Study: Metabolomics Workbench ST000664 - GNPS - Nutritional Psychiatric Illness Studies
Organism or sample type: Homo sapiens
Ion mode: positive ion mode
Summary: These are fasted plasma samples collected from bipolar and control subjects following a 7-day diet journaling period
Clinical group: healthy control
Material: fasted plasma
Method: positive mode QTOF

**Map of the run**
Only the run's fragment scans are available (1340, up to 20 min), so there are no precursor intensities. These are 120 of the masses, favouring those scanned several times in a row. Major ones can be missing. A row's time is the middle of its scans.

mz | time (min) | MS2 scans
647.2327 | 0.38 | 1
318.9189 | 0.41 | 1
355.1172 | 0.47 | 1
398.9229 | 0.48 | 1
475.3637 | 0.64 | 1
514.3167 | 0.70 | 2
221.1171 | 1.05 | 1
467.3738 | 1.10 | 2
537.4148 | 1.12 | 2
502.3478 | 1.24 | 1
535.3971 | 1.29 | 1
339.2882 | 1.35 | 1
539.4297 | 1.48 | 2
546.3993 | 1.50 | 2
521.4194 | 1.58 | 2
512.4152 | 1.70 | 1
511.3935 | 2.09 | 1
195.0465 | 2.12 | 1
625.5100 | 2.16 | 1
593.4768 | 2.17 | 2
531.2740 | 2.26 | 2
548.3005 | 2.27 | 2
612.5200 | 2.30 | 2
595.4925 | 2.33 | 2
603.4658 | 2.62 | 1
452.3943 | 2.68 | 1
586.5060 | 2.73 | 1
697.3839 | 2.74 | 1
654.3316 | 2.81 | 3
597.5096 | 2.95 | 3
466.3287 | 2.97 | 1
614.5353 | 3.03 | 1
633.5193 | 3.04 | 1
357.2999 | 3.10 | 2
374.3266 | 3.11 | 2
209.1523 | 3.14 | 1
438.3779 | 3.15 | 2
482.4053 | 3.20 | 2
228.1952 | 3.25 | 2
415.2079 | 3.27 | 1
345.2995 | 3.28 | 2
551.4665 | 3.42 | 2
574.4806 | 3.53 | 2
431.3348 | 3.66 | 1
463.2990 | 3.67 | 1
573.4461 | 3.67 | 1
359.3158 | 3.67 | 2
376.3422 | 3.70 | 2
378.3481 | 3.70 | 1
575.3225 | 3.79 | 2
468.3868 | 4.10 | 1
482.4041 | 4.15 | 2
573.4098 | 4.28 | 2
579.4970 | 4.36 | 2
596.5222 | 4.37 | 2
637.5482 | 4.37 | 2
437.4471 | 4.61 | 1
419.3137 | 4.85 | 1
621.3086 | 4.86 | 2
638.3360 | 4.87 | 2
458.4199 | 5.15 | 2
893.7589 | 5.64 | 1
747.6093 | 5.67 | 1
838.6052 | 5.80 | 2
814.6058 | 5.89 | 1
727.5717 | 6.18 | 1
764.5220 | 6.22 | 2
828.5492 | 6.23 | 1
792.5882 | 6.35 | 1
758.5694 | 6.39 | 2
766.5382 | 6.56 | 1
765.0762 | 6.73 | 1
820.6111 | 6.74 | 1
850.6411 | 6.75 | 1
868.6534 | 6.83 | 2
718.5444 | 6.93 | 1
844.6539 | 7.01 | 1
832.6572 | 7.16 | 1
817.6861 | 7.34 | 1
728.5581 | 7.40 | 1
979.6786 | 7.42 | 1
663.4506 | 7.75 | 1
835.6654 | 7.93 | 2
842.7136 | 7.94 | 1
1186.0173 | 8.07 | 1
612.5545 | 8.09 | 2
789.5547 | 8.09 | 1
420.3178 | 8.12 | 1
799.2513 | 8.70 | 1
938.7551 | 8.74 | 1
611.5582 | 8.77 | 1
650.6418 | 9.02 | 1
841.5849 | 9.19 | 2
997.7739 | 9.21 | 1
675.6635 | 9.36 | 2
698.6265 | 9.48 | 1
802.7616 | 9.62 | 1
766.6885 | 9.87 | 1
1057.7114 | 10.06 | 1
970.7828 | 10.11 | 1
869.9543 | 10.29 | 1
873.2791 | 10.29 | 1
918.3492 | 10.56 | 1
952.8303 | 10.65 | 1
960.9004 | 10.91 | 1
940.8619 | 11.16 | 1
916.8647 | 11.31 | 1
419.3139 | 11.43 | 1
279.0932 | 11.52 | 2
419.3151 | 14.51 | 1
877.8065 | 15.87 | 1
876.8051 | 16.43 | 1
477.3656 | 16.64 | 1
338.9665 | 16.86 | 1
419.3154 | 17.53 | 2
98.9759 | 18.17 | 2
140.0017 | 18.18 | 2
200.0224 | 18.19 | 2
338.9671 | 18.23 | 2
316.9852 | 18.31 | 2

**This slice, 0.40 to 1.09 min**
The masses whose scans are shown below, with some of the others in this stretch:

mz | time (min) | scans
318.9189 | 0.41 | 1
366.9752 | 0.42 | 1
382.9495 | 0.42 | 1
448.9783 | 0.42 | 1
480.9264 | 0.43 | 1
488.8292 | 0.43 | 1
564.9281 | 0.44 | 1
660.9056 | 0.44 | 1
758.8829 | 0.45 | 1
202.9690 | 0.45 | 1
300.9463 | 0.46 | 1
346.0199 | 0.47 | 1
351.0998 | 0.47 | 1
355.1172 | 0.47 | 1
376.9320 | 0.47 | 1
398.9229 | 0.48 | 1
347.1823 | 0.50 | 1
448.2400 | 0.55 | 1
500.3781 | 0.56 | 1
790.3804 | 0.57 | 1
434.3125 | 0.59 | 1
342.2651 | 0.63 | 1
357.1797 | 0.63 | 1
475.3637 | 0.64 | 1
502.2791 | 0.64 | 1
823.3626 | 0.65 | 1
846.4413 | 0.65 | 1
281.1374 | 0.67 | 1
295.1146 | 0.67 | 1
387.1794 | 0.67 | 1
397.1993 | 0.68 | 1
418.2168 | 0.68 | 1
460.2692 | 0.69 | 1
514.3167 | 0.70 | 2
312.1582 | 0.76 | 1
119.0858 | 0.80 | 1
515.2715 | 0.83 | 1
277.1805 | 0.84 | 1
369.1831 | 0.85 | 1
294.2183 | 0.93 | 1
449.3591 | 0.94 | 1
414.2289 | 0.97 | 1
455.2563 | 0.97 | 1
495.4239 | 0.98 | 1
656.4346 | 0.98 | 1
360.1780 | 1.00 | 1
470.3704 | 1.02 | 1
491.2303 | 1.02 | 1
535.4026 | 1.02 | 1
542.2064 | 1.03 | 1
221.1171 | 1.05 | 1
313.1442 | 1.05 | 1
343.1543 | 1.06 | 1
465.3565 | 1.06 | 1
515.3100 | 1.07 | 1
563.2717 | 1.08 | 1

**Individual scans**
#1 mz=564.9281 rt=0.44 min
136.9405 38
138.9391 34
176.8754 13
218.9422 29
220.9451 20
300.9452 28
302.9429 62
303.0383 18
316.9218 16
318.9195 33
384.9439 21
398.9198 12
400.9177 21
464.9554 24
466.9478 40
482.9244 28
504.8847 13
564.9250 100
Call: Reads as inorganic or metal-containing ion.

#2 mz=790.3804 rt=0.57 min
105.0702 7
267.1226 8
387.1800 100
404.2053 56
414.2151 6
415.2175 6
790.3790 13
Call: Ion formula probably C44H56NO12+. Another ion of the same compound would help confirm this.
Annotated peaks: 790.3790: C44H56NO12+ precursor | 415.2175: C17H35O11+ | 414.2151: C20H32NO8+ | 404.2053: C22H30NO6+ | 387.1800: C22H27O6+ | 267.1226: C14H19O5+ | 105.0702: C8H9+

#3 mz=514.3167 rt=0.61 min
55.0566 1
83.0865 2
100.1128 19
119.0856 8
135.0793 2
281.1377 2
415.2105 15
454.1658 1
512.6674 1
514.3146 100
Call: Low-mass fragments fit 119.0856 C9H11+, 100.1128 C6H14N+, 83.0865 C6H11+. Formula candidates: C30H44NO6+ 0.28. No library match.

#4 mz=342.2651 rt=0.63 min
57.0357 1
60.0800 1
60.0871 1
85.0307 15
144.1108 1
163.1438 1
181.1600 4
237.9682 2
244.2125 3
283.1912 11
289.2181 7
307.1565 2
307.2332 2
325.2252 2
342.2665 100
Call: Ion formula probably C19H36NO4+. This scan alone may not settle the call.

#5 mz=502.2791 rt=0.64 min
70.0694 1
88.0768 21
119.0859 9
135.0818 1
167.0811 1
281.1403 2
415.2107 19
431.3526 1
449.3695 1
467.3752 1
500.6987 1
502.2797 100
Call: Formula candidates: C28H40NO7+ 0.55. If C28H40NO7+: fragments: 415.2107 C24H31O6+, 281.1403 C15H21O5+, 135.0818 C9H11O+, 119.0859 C9H11+. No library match.

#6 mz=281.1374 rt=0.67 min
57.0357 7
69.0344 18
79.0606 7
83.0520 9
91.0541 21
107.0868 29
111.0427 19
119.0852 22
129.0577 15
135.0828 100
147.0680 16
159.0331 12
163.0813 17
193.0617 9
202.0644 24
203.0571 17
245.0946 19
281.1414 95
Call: Mass differences fit C6H10O5 to 119.0852. Low-mass fragments fit 119.0852 C9H11+, 107.0868 C8H11+, 91.0541 C7H7+, 69.0344 C4H5O+. Possible markers: 91.0541 (benzyl or tropylium). Formula: undetermined. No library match.

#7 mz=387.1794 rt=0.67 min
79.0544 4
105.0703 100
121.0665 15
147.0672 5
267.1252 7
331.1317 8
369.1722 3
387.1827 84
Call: Likely formula C22H26O6 ([M+H]+, ion C22H27O6+).
Annotated peaks: 387.1827: C22H27O6+ precursor | 105.0703: C8H9+
Chance of each structure for C22H26O6 [M+H]+: Cc1ccc(C2OC3COC(c4ccc(C)cc4)OC3C(C(O)CO)O2)cc1 (0.51) | Cc1ccc(C2OCC(C(O)C(O)C3COC(c4ccc(C)cc4)O3)O2)cc1 (0.05) | none of these (0.44)

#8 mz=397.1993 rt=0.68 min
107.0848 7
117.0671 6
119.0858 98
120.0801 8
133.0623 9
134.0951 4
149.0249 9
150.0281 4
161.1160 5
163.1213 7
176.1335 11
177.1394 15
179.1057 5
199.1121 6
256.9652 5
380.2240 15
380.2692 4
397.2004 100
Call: Ion formula C24H29O5+; adduct and structure open. This scan alone may not settle the call.
Annotated peaks: 397.2004: C24H29O5+ precursor | 199.1121: C14H15O+ (loss of C10H14O4) | 179.1057: C11H15O2+ | 119.0858: C9H11+ | 107.0848: C8H11+

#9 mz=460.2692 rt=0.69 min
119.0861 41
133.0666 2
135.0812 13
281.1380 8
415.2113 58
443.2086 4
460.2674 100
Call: Ion formula probably C26H38NO6+.
Annotated peaks: 460.2674: C26H38NO6+ precursor | 415.2113: C24H31O6+ (loss of C2H7N) | 281.1380: C15H21O5+ (loss of C11H17NO) | 135.0812: C9H11O+ | 119.0861: C9H11+

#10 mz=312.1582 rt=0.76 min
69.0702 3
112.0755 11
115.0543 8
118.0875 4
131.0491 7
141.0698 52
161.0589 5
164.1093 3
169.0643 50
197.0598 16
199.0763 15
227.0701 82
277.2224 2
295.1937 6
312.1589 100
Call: Likely Piperettine, O=C(C=CC=CC=Cc1ccc2c(c1)OCO2)N1CCCCC1 (C19H21NO3, [M+H]+). Likely class: Benzodioxoles.
Annotated peaks: 312.1589: C19H22NO3+ precursor | 227.0701: C14H11O3+ from *C(=O)C=CC=CC=Cc1ccc2c(c1)OCO2 | 199.0763: C13H11O2+ from *C=CC=CC=Cc1ccc2c(c1)OCO2 | 197.0598: C13H9O2+ (loss of C6H13NO) | 169.0643: C12H9O+ (loss of C7H13NO2) | 161.0589: C10H9O2+ (loss of C9H13NO) | 141.0698: C11H9+ (loss of C8H13NO3) | 131.0491: C9H7O+ (loss of C10H15NO2) | 118.0875: C5H12NO2+ (loss of C14H10O) | 115.0543: C9H7+ (loss of C10H15NO3) | 112.0755: C6H10NO+ from *C(=O)N1CCCCC1
Chance of each structure for C19H21NO3 [M+H]+: Piperettine, O=C(C=CC=CC=Cc1ccc2c(c1)OCO2)N1CCCCC1 (0.71) | none of these (0.29)

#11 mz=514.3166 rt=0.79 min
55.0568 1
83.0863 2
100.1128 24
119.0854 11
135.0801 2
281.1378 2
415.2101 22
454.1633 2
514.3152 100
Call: Low-mass fragments fit 119.0854 C9H11+, 100.1128 C6H14N+, 83.0863 C6H11+. Formula candidates: C30H44NO6+ 0.32. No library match.

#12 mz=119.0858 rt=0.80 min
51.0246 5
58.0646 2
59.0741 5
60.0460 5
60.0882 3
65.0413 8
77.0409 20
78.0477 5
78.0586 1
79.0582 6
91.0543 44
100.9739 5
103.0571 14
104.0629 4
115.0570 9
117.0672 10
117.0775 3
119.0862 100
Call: Ion formula probably C9H11+. May be an in-source fragment.

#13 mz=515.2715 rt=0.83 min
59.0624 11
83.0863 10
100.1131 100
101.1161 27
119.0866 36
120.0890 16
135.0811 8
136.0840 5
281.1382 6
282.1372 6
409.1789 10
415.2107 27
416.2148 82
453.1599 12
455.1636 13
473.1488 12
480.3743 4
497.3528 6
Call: Low-mass fragments fit 119.0866 C9H11+, 100.1131 C6H14N+, 83.0863 C6H11+. Formula: undetermined. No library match.

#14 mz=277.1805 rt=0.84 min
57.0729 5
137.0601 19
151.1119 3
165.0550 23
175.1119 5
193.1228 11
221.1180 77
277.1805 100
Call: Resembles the [M+H]+ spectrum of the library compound (CCc1ccc(C(=O)OC(CC)C(C)C)cc1, m/z 235.1693); the precursor differs by +C2H2O. 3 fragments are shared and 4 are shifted. That gives C17H24O3 ([M+H]+). The formula is firmer than the structure.
Annotated peaks: 277.1805: C17H25O3+ precursor | 221.1180: C13H17O3+ (loss of C4H8) | 165.0550: C9H9O3+ (loss of C8H16) | 137.0601: C8H9O2+ (loss of C9H16O)

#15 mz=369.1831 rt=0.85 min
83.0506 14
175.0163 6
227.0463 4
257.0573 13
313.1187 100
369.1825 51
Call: Ion formula probably C21H25N2O4+.
Annotated peaks: 369.1825: C21H25N2O4+ precursor | 313.1187: C17H17N2O4+ (loss of C4H8) | 257.0573: C13H9N2O4+ (loss of C8H16) | 227.0463: C12H7N2O3+ (loss of C9H18O)

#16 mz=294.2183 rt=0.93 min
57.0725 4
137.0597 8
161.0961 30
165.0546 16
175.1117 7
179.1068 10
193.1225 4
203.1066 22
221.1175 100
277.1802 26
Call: Formula candidates: C16H28N3O2+ 0.15. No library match.

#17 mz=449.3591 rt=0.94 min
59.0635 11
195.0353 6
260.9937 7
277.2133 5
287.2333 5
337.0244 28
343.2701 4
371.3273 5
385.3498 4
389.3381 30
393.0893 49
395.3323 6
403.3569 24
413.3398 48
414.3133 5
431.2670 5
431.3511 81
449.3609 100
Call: Mass differences fit H2O to 431.3511, 2 H2O to 413.3398, CH2O2 to 403.3569, C2H4O2 to 389.3381. Formula: undetermined. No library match.

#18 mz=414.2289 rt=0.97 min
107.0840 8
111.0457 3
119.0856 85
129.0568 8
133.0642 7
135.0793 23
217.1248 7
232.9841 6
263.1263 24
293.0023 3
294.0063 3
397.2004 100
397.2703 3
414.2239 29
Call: Likely formula C24H28O5 ([M+NH4]+, ion C24H32NO5+).
Annotated peaks: 414.2239: C24H32NO5+ precursor | 397.2004: C24H29O5+ (loss of NH3) | 263.1263: C15H19O4+ (loss of C9H13NO) | 133.0642: C9H9O+ | 119.0856: C9H11+

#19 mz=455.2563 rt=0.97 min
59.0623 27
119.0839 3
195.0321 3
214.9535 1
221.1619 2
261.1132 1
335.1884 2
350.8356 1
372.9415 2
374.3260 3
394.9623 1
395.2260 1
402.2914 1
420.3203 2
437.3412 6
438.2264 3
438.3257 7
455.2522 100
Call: Ion formula probably C26H35N2O5+. Another ion of the same compound would help confirm this.

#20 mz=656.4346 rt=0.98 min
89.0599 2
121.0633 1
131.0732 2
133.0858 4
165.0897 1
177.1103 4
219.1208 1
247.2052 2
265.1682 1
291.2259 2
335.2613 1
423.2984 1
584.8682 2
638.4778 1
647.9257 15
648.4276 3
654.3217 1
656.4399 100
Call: Low-mass fragments fit 89.0599 C4H9O2+. Possible markers: 89.0599 (polyethylene glycol unit). Formula: undetermined. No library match.

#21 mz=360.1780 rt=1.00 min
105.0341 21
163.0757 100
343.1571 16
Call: Tentatively Di(propylene glycol) dibenzoate, CC(COCC(C)OC(=O)c1ccccc1)OC(=O)c1ccccc1 or a related isomer (C20H22O5, [M+NH4]+).
Annotated peaks: 163.0757: C10H11O2+ (loss of C10H15NO3) | 105.0341: C7H5O+
Chance of each structure for C20H22O5 [M+NH4]+: Di(propylene glycol) dibenzoate, CC(COCC(C)OC(=O)c1ccccc1)OC(=O)c1ccccc1 (0.40) | 3-(3-benzoyloxypropoxy)propyl benzoate, O=C(OCCCOCCCOC(=O)c1ccccc1)c1ccccc1 (0.08) | 2-(2-benzoyloxypropoxy)propyl benzoate, CC(COC(=O)c1ccccc1)OCC(C)OC(=O)c1ccccc1 (0.04) | 2-(1-benzoyloxypropan-2-yloxy)propyl benzoate, CC(COC(=O)c1ccccc1)OC(C)COC(=O)c1ccccc1 (0.03) | none of these (0.45)

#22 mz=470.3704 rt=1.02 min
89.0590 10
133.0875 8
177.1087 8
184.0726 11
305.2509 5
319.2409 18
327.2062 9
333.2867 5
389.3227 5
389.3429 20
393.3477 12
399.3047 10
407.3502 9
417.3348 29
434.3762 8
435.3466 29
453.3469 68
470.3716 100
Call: Mass differences fit NH3 to 453.3469. Low-mass fragments fit 89.0590 C4H9O2+. Possible markers: 89.0590 (polyethylene glycol unit). Formula: undetermined. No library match.

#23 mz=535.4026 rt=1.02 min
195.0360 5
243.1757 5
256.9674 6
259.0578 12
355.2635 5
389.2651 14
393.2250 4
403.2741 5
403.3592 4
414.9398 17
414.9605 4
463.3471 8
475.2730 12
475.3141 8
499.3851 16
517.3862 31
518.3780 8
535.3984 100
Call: Mass differences fit NH3 to 518.3780, 2 H2O to 499.3851, C5H8O4 to 403.3592. Formula: undetermined. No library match.

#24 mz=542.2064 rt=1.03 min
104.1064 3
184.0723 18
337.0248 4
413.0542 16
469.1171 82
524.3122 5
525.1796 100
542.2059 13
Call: Mass differences fit NH3 to 525.1796. Formula candidates: C34H28N3O4+ 0.20. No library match.

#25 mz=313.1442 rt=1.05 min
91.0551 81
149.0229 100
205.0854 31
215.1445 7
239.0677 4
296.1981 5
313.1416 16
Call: [M+H]+ of C19H20O4; probably Benzyl butyl phthalate, CCCCOC(=O)c1ccccc1C(=O)OCc1ccccc1 or a near isomer. Likely class: Benzene and substituted derivatives.
Annotated peaks: 313.1416: C19H21O4+ precursor | 215.1445: C15H19O+ (loss of C4H2O3) | 205.0854: C12H13O3+ (loss of C7H8O) | 149.0229: C8H5O3+ (loss of C11H16O) | 91.0551: C7H7+
Chance of each structure for C19H20O4 [M+H]+: Benzyl butyl phthalate, CCCCOC(=O)c1ccccc1C(=O)OCc1ccccc1 (0.45) | none of these (0.55)

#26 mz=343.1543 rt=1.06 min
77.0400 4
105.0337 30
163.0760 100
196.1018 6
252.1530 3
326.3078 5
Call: Tentatively Di(propylene glycol) dibenzoate, CC(COCC(C)OC(=O)c1ccccc1)OC(=O)c1ccccc1 (C20H22O5, [M+H]+).
Annotated peaks: 163.0760: C10H11O2+ (loss of C10H12O3) | 105.0337: C7H5O+
Chance of each structure for C20H22O5 [M+H]+: Di(propylene glycol) dibenzoate, CC(COCC(C)OC(=O)c1ccccc1)OC(=O)c1ccccc1 (0.68) | 2-(2-benzoyloxypropoxy)propyl benzoate, CC(COC(=O)c1ccccc1)OCC(C)OC(=O)c1ccccc1 (0.09) | 3-(3-benzoyloxypropoxy)propyl benzoate, O=C(OCCCOCCCOC(=O)c1ccccc1)c1ccccc1 (0.08) | 2-(1-benzoyloxypropan-2-yloxy)propyl benzoate, CC(COC(=O)c1ccccc1)OC(C)COC(=O)c1ccccc1 (0.08) | none of these (0.07)

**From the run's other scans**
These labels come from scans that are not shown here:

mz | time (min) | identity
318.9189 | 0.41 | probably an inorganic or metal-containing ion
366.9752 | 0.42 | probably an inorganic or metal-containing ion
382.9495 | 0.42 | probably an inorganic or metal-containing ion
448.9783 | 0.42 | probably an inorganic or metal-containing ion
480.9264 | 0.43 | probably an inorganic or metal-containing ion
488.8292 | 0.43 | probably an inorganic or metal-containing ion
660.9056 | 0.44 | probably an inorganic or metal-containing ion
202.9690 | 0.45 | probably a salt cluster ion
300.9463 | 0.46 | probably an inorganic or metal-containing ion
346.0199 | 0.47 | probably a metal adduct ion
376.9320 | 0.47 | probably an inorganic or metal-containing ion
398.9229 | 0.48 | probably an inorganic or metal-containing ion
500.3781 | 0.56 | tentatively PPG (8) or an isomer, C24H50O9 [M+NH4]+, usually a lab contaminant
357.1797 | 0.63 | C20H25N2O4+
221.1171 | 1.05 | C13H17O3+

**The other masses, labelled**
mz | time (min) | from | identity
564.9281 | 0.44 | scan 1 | probably an inorganic or metal-containing ion
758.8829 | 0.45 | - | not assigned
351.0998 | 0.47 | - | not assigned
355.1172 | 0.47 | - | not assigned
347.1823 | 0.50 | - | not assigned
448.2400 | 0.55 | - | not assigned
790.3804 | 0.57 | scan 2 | tentatively C44H56NO12+
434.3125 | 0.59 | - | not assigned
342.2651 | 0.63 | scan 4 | tentatively C19H36NO4+
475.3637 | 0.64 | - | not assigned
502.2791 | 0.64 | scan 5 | not assigned
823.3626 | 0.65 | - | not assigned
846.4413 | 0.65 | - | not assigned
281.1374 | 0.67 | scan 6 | not assigned
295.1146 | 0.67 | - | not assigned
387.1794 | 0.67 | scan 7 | probably C22H26O6 [M+H]+
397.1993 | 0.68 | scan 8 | probably C24H29O5+
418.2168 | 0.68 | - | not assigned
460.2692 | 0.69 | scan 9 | tentatively C26H38NO6+
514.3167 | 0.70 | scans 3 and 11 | not assigned
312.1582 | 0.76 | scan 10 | likely Piperettine, C19H21NO3 [M+H]+
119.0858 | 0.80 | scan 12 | tentatively C9H11+
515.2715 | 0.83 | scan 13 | not assigned
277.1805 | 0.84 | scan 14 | probably C17H24O3 [M+H]+
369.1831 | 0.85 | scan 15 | tentatively C21H25N2O4+
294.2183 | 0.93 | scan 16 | not assigned
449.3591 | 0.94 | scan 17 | not assigned
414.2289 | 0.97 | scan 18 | probably C24H28O5 [M+NH4]+
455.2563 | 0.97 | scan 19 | tentatively C26H35N2O5+
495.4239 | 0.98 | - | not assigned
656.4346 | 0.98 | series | probably an ethoxylated polymer, one of a series with steps of C2H4O
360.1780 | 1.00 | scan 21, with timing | probably [M+NH4]+ of the molecule that gives 343.1543 (tentatively Di(propylene glycol) dibenzoate), usually a lab contaminant
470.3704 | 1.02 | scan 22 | not assigned
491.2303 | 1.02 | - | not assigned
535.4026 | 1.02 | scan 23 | not assigned
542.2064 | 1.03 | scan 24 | not assigned
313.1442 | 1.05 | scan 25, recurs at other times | likely Benzyl butyl phthalate or an isomer, C19H20O4 [M+H]+, usually a lab contaminant (perhaps background, or a peak's tail)
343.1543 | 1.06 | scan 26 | tentatively Di(propylene glycol) dibenzoate, C20H22O5 [M+H]+, usually a lab contaminant
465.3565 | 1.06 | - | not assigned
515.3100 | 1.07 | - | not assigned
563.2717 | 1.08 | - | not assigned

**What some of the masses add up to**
- At 1.06 min, 2 masses probably come from one molecule, tentatively Di(propylene glycol) dibenzoate (C20H22O5), usually a lab contaminant: 343.1543 [M+H]+ and 360.1780 [M+NH4]+.